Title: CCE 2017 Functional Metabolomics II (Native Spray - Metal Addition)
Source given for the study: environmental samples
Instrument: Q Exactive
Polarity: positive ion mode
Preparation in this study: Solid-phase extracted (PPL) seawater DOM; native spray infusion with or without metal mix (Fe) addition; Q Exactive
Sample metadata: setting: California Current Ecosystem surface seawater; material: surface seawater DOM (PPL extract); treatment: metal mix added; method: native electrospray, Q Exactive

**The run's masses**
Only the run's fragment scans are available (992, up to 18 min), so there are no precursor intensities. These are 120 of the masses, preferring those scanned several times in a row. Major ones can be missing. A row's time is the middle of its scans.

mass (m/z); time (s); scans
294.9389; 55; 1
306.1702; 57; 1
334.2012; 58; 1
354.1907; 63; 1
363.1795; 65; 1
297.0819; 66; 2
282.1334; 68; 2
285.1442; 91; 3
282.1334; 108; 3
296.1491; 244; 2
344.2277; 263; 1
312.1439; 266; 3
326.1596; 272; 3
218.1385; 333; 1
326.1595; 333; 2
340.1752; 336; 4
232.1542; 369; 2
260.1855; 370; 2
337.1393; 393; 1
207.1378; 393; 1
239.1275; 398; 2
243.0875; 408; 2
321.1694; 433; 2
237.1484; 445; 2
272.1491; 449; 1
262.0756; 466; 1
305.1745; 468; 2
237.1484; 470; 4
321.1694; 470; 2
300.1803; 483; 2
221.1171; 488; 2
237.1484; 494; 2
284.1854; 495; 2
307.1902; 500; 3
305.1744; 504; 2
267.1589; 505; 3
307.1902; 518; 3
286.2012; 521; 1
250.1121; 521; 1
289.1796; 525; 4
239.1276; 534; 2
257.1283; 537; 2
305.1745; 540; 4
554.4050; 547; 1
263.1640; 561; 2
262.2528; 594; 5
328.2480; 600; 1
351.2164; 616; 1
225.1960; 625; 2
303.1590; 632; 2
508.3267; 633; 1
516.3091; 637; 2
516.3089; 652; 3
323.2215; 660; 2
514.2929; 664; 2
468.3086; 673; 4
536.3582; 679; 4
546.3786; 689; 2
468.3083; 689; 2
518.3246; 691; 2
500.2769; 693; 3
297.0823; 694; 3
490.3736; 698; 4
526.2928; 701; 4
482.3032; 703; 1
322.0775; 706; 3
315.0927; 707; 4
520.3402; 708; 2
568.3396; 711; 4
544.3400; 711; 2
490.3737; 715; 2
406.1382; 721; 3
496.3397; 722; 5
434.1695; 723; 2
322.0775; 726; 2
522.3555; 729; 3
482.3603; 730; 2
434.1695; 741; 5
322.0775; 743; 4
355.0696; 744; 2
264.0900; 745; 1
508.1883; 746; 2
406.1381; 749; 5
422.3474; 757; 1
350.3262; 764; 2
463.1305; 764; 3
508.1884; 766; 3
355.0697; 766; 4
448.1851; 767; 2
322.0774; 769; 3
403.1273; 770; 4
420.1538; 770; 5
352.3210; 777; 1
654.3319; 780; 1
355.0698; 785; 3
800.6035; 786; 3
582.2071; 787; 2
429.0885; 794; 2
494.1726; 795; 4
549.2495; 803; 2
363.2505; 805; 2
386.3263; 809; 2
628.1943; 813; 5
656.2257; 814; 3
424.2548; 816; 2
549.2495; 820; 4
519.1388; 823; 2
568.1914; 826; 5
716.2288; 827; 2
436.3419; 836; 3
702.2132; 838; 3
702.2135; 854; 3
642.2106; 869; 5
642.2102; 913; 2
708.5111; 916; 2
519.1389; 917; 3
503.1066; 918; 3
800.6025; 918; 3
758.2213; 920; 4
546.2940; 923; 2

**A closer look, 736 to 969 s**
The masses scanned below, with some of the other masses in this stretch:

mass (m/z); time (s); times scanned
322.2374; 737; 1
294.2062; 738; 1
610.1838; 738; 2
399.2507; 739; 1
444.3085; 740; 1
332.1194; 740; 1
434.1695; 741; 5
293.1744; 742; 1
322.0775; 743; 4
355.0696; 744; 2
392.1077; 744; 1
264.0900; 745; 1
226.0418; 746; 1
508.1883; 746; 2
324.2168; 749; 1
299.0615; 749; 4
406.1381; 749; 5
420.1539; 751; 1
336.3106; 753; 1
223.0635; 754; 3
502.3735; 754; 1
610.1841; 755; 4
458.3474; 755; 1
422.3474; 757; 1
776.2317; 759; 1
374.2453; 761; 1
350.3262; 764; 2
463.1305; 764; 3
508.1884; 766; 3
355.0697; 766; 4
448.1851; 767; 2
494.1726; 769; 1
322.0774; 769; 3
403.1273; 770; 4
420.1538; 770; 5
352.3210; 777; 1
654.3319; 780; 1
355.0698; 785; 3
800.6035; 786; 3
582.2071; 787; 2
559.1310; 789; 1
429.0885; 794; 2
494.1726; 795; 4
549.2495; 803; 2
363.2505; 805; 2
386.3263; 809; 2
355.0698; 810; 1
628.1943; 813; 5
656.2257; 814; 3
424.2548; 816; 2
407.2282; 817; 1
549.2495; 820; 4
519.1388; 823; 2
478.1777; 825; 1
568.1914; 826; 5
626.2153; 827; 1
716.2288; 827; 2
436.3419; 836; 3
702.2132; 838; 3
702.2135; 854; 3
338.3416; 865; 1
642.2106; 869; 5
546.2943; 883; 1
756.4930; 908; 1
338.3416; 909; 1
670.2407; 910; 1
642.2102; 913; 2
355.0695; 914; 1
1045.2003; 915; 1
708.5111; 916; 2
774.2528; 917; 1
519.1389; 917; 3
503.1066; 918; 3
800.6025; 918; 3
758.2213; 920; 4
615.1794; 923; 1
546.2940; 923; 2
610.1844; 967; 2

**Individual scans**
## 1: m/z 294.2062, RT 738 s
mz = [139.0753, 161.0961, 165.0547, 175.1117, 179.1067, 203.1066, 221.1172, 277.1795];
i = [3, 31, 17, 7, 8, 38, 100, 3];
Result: The ion is C17H28NO3+. Class: Benzene and substituted derivatives.
Peak formulas, by exact mass:
- 161.0961 = C11H13O+ loss of C6H15NO2
- 165.0547 = C9H9O3+ loss of C8H19N
- 175.1117 = C12H15O+ loss of C5H13NO2
- 179.1067 = C11H15O2+ loss of C6H13NO
- 221.1172 = C13H17O3+ loss of C4H11N

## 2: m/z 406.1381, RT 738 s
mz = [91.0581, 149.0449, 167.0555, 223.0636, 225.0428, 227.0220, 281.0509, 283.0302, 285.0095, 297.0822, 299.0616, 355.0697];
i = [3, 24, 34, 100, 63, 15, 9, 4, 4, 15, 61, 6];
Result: Likely siloxane background ion.

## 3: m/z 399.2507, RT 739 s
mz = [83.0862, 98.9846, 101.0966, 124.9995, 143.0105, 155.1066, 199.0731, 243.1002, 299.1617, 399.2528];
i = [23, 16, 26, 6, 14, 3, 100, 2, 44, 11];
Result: Putatively Tri(butoxyethyl)phosphate (C18H39O7P, [M+H]+): CCCCOCCOP(=O)(OCCOCCCC)OCCOCCCC.
Peak formulas, by exact mass:
- 83.0862 = C6H11+
- 98.9846 = H4O4P+
- 101.0966 = C6H13O+
- 124.9995 = C2H6O4P+
- 143.0105 = C2H8O5P+
- 199.0731 = C6H16O5P+
- 243.1002 = C8H20O6P+ loss of C10H20O
- 399.2528 = precursor

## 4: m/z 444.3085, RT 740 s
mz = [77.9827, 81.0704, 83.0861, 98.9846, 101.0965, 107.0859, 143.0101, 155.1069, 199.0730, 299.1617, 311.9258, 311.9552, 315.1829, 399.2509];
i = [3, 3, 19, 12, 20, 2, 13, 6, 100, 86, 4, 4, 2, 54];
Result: Likely formula C20H43O7P ([M+NH4]+, ion C20H47NO7P+).
Ranked candidates for C20H43O7P [M+NH4]+:
- CCCCCCOCCOP(=O)(OCCOCCCC)OCCOCCCC (in silico) 10%
- other 90%
Peak formulas, by exact mass:
- 83.0861 = C6H11+
- 98.9846 = H4O4P+
- 101.0965 = C6H13O+
- 143.0101 = C2H8O5P+
- 155.1069 = C9H15O2+
- 199.0730 = C6H16O5P+
- 399.2509 = C18H40O7P+ loss of C2H7N

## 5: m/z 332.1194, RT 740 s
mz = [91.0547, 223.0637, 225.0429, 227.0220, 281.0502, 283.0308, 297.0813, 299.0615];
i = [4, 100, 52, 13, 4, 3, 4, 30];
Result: Likely siloxane background ion.

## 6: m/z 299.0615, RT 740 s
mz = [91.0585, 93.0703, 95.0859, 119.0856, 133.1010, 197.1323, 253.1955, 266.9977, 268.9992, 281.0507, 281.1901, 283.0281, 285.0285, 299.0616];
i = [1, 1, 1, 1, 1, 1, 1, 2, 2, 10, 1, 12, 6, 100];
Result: Likely metal adduct ion.

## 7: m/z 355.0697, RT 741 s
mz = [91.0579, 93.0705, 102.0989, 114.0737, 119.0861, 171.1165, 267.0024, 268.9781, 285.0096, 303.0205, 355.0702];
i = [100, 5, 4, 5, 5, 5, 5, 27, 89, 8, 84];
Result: Likely siloxane background ion.

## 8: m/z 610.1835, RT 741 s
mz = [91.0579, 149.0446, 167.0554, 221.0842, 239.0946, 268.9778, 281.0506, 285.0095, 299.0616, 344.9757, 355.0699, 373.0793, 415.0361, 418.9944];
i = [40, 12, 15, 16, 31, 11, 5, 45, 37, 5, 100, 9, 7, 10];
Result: Likely siloxane background ion.

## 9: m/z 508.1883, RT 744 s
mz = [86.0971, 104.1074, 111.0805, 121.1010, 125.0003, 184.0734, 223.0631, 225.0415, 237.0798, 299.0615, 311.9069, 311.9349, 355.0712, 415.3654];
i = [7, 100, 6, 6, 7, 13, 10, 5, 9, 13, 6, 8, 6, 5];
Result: Low-mass fragments fit 111.0805 C7H11O+, 104.1074 C5H14NO+, 86.0971 C5H12N+. Possible markers: 104.1074 (choline).

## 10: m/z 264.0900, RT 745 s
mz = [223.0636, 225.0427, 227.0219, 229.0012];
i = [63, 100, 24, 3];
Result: Likely siloxane background ion.

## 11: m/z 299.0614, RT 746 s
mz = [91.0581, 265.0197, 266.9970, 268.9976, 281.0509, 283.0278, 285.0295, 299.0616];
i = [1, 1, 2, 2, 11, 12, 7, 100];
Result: Likely metal adduct ion.

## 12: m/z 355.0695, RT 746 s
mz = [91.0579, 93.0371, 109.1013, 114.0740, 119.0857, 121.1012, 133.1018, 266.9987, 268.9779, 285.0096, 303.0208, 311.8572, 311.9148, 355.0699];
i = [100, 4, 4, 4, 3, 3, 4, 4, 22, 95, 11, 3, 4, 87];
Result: Likely siloxane background ion.

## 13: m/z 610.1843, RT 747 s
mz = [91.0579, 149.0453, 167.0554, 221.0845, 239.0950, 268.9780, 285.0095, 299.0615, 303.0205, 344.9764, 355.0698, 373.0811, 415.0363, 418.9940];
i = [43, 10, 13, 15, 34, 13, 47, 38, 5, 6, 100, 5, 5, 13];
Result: Likely siloxane background ion.

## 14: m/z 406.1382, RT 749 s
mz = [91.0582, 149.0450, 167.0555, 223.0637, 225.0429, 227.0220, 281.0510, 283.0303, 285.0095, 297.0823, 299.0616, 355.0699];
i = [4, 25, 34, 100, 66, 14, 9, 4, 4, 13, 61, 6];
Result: Likely siloxane background ion.

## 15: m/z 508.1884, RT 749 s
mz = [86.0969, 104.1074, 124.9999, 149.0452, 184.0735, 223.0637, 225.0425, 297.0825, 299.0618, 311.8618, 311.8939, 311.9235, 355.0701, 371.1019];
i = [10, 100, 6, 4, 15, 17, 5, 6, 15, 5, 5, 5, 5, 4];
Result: Likely siloxane background ion. This scan alone may not settle the call.

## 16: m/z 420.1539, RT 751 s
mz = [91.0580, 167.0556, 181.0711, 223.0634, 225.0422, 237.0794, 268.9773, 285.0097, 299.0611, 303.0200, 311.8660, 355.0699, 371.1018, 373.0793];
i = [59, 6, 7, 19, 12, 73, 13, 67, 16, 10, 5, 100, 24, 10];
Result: Likely siloxane background ion.

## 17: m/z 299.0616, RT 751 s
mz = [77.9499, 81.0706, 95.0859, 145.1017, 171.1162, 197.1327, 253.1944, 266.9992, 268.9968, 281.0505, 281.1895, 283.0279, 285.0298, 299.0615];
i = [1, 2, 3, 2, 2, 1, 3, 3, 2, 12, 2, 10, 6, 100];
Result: Likely metal adduct ion. This scan alone may not settle the call.

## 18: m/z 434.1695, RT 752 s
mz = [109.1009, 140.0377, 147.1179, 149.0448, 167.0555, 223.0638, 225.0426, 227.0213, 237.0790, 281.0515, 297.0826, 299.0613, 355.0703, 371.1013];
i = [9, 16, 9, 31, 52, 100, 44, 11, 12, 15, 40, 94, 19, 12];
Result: Low-mass fragments fit 149.0448 C5H9O5+.

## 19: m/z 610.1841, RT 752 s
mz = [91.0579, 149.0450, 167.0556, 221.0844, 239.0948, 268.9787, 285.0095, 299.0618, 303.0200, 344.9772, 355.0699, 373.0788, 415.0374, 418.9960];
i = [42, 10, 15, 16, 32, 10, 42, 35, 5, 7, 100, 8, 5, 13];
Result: Likely siloxane background ion.

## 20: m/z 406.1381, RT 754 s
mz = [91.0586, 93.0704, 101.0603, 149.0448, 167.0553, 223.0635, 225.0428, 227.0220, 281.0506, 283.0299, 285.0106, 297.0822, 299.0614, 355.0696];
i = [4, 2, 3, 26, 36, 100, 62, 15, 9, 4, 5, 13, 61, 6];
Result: Likely siloxane background ion.

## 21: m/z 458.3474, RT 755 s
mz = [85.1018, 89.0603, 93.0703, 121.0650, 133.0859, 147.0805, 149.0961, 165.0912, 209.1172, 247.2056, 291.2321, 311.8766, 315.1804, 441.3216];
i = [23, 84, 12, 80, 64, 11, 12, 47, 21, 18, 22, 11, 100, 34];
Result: The ion is C25H48NO6+. Class: Benzene and substituted derivatives.
Peak formulas, by exact mass:
- 85.1018 = C6H13+
- 93.0703 = C7H9+
- 121.0650 = C8H9O+
- 147.0805 = C10H11O+
- 149.0961 = C10H13O+
- 165.0912 = C10H13O2+
- 209.1172 = C12H17O3+
- 247.2056 = C17H27O+
- 315.1804 = C16H27O6+ loss of C9H21N
- 441.3216 = C25H45O6+ loss of NH3

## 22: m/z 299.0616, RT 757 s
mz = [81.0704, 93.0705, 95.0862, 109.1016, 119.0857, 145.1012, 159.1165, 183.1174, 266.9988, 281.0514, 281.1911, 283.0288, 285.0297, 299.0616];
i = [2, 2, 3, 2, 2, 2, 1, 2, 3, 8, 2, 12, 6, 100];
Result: Likely metal adduct ion. This scan alone may not settle the call.

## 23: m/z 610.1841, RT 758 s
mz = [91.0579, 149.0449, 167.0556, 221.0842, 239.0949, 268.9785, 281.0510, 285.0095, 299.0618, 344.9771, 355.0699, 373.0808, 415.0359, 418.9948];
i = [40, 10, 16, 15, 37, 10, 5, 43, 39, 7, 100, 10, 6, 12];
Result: Likely siloxane background ion.

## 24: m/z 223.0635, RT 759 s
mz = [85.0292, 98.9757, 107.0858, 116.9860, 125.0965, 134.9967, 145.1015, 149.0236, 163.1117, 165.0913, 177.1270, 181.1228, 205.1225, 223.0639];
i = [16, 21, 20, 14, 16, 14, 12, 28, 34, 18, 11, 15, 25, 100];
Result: Low-mass fragments fit 125.0965 C8H13O+, 107.0858 C8H11+, 85.0292 C4H5O2+.

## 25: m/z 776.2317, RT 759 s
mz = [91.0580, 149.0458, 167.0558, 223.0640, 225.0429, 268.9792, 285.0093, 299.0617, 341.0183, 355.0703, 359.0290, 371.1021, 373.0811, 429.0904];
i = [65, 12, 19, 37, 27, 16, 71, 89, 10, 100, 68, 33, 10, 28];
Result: Likely siloxane background ion.

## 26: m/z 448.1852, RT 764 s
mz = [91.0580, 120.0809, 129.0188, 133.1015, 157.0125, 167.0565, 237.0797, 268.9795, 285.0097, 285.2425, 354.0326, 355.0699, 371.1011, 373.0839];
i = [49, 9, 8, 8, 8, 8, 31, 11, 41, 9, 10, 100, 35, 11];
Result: Likely siloxane background ion.

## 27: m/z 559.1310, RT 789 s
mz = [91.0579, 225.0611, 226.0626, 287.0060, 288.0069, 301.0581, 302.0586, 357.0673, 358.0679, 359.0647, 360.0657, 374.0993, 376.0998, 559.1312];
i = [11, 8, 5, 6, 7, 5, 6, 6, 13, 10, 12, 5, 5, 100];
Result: Unassigned.

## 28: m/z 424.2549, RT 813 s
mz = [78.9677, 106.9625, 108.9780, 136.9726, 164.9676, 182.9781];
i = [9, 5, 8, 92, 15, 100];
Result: Likely formula C20H38O4S2 ([M+NH4]+, ion C20H42NO4S2+).
Ranked candidates for C20H38O4S2 [M+NH4]+:
- CCCCC(CC)COC(=O)CSSCC(=O)OCC(CC)CCCC 21%
- CC(C)CCCCCOC(=O)CSSCC(=O)OCCCCCC(C)C 7%
- octyl 2-[(2-octoxy-2-oxoethyl)disulfanyl]acetate, CCCCCCCCOC(=O)CSSCC(=O)OCCCCCCCC 4%
- CCCCCC(CC)OC(=O)CSSCC(=O)OC(CC)CCCCC 4%
- other 64%
Peak formulas, by exact mass:
- 78.9677 = CH3S2+
- 106.9625 = C2H3OS2+
- 108.9780 = C2H5OS2+
- 136.9726 = C3H5O2S2+
- 164.9676 = C4H5O3S2+
- 182.9781 = C4H7O4S2+

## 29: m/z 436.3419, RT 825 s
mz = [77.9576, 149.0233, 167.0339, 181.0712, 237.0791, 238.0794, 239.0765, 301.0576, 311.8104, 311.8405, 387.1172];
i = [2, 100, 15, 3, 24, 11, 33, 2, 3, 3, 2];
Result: Likely formula C26H42O4 ([M+NH4]+, ion C26H46NO4+). Class: Benzene and substituted derivatives.
Peak formulas, by exact mass:
- 149.0233 = C8H5O3+
- 167.0339 = C8H7O4+

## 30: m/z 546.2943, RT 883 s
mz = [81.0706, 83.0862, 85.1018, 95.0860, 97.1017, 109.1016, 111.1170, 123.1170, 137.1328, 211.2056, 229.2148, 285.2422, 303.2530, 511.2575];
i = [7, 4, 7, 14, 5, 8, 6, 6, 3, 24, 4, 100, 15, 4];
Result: The ion is C23H48NO11S+.

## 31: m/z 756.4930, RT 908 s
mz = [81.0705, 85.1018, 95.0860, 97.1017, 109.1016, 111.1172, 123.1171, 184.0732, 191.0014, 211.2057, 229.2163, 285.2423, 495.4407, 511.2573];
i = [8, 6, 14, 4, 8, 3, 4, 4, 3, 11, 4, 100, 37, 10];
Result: Level 3: SQDG 14:0_14:0 | C37H70O12S | [M+NH4]+.
Peak formulas, by exact mass:
- 81.0705 = C6H9+
- 85.1018 = C6H13+
- 95.0860 = C7H11+
- 109.1016 = C8H13+
- 211.2057 = C14H27O+
- 511.2573 = C23H43O10S+

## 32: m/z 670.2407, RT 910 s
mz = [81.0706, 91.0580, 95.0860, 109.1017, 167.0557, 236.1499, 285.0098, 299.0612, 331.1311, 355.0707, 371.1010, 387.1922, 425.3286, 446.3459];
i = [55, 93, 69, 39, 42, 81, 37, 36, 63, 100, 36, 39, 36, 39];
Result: Low-mass fragments fit 109.1017 C8H13+, 95.0860 C7H11+, 81.0706 C6H9+.

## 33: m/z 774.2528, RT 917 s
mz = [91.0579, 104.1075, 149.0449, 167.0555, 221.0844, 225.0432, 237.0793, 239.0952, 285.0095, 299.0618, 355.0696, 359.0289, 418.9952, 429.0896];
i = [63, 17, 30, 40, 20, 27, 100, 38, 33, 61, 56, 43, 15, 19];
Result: Low-mass fragments fit 149.0449 C5H9O5+, 104.1075 C5H14NO+. Possible markers: 104.1075 (choline).

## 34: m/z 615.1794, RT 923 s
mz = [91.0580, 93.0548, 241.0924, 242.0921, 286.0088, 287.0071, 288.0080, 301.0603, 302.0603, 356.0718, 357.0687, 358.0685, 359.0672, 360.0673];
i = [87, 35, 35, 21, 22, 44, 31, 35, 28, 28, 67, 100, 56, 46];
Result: Low-mass fragments fit 93.0548 C3H9O3+.

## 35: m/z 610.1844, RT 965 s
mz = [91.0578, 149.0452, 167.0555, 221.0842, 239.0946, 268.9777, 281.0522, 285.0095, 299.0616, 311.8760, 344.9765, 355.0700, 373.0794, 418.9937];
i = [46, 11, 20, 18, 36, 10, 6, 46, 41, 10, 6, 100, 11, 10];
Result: Likely siloxane background ion.

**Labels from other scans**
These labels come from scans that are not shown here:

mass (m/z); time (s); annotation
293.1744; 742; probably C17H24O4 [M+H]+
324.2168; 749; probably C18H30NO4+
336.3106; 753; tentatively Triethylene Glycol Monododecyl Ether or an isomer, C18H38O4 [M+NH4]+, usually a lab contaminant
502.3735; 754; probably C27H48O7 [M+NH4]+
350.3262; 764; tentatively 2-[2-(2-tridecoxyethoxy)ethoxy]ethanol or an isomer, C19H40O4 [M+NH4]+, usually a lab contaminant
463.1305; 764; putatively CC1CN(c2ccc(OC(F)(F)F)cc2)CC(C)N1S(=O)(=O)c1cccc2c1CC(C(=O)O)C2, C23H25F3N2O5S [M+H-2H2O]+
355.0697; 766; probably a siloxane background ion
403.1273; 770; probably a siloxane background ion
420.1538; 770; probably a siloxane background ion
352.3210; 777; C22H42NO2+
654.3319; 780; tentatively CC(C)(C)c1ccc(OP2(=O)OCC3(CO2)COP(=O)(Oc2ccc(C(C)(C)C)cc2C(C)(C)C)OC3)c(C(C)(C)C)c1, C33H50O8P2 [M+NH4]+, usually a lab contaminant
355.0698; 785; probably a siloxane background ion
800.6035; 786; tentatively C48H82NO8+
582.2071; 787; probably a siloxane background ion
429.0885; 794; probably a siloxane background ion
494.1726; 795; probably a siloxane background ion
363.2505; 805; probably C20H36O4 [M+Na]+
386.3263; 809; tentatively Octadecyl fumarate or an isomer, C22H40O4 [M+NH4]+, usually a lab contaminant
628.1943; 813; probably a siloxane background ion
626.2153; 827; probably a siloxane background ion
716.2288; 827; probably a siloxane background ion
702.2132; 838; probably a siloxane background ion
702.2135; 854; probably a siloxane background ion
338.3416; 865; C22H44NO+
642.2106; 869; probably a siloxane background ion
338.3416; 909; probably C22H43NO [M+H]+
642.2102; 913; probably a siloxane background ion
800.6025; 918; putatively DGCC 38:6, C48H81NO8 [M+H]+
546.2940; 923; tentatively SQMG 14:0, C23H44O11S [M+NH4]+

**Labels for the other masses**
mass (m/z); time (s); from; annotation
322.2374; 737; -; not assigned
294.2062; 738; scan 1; C17H28NO3+
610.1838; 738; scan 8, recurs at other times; probably a siloxane background ion (perhaps background, or a peak's tail)
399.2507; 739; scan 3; putatively Tri(butoxyethyl)phosphate, C18H39O7P [M+H]+, usually a lab contaminant
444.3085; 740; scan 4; probably C20H43O7P [M+NH4]+
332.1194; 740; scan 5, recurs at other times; probably a siloxane background ion (perhaps background, or a peak's tail)
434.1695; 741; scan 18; not assigned
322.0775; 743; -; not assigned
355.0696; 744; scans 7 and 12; probably a siloxane background ion
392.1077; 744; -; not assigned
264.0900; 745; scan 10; probably a siloxane background ion
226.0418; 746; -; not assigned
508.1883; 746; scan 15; probably a siloxane background ion
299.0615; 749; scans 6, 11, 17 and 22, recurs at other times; probably a metal adduct ion (perhaps background, or a peak's tail)
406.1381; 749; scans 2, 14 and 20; probably a siloxane background ion
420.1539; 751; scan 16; probably a siloxane background ion
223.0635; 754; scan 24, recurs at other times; not assigned (perhaps background, or a peak's tail)
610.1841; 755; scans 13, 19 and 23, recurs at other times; probably a siloxane background ion (perhaps background, or a peak's tail)
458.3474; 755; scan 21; C25H48NO6+
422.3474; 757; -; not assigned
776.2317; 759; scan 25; probably a siloxane background ion
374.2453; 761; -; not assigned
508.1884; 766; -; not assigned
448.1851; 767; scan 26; probably a siloxane background ion
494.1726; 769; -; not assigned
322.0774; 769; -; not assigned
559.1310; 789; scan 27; not assigned
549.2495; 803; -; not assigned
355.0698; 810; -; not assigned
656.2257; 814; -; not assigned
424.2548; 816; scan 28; probably C20H38O4S2 [M+NH4]+
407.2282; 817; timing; probably [M+H]+ of the molecule that gives 424.2548 (C20H38O4S2)
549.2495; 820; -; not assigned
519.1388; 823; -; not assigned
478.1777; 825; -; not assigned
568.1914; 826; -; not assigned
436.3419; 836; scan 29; probably C26H42O4 [M+NH4]+
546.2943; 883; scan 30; probably C23H48NO11S+
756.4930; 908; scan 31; SQDG 14:0_14:0, C37H70O12S [M+NH4]+
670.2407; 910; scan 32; not assigned
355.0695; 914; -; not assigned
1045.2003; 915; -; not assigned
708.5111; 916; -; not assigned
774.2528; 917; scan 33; not assigned
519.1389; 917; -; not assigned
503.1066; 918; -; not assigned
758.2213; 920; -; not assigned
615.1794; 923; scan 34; not assigned
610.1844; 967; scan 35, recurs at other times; probably a siloxane background ion (perhaps background, or a peak's tail)

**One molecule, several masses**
- At 816 s, 2 masses probably come from one molecule, C20H38O4S2: 424.2548 [M+NH4]+ and 407.2282 [M+H]+.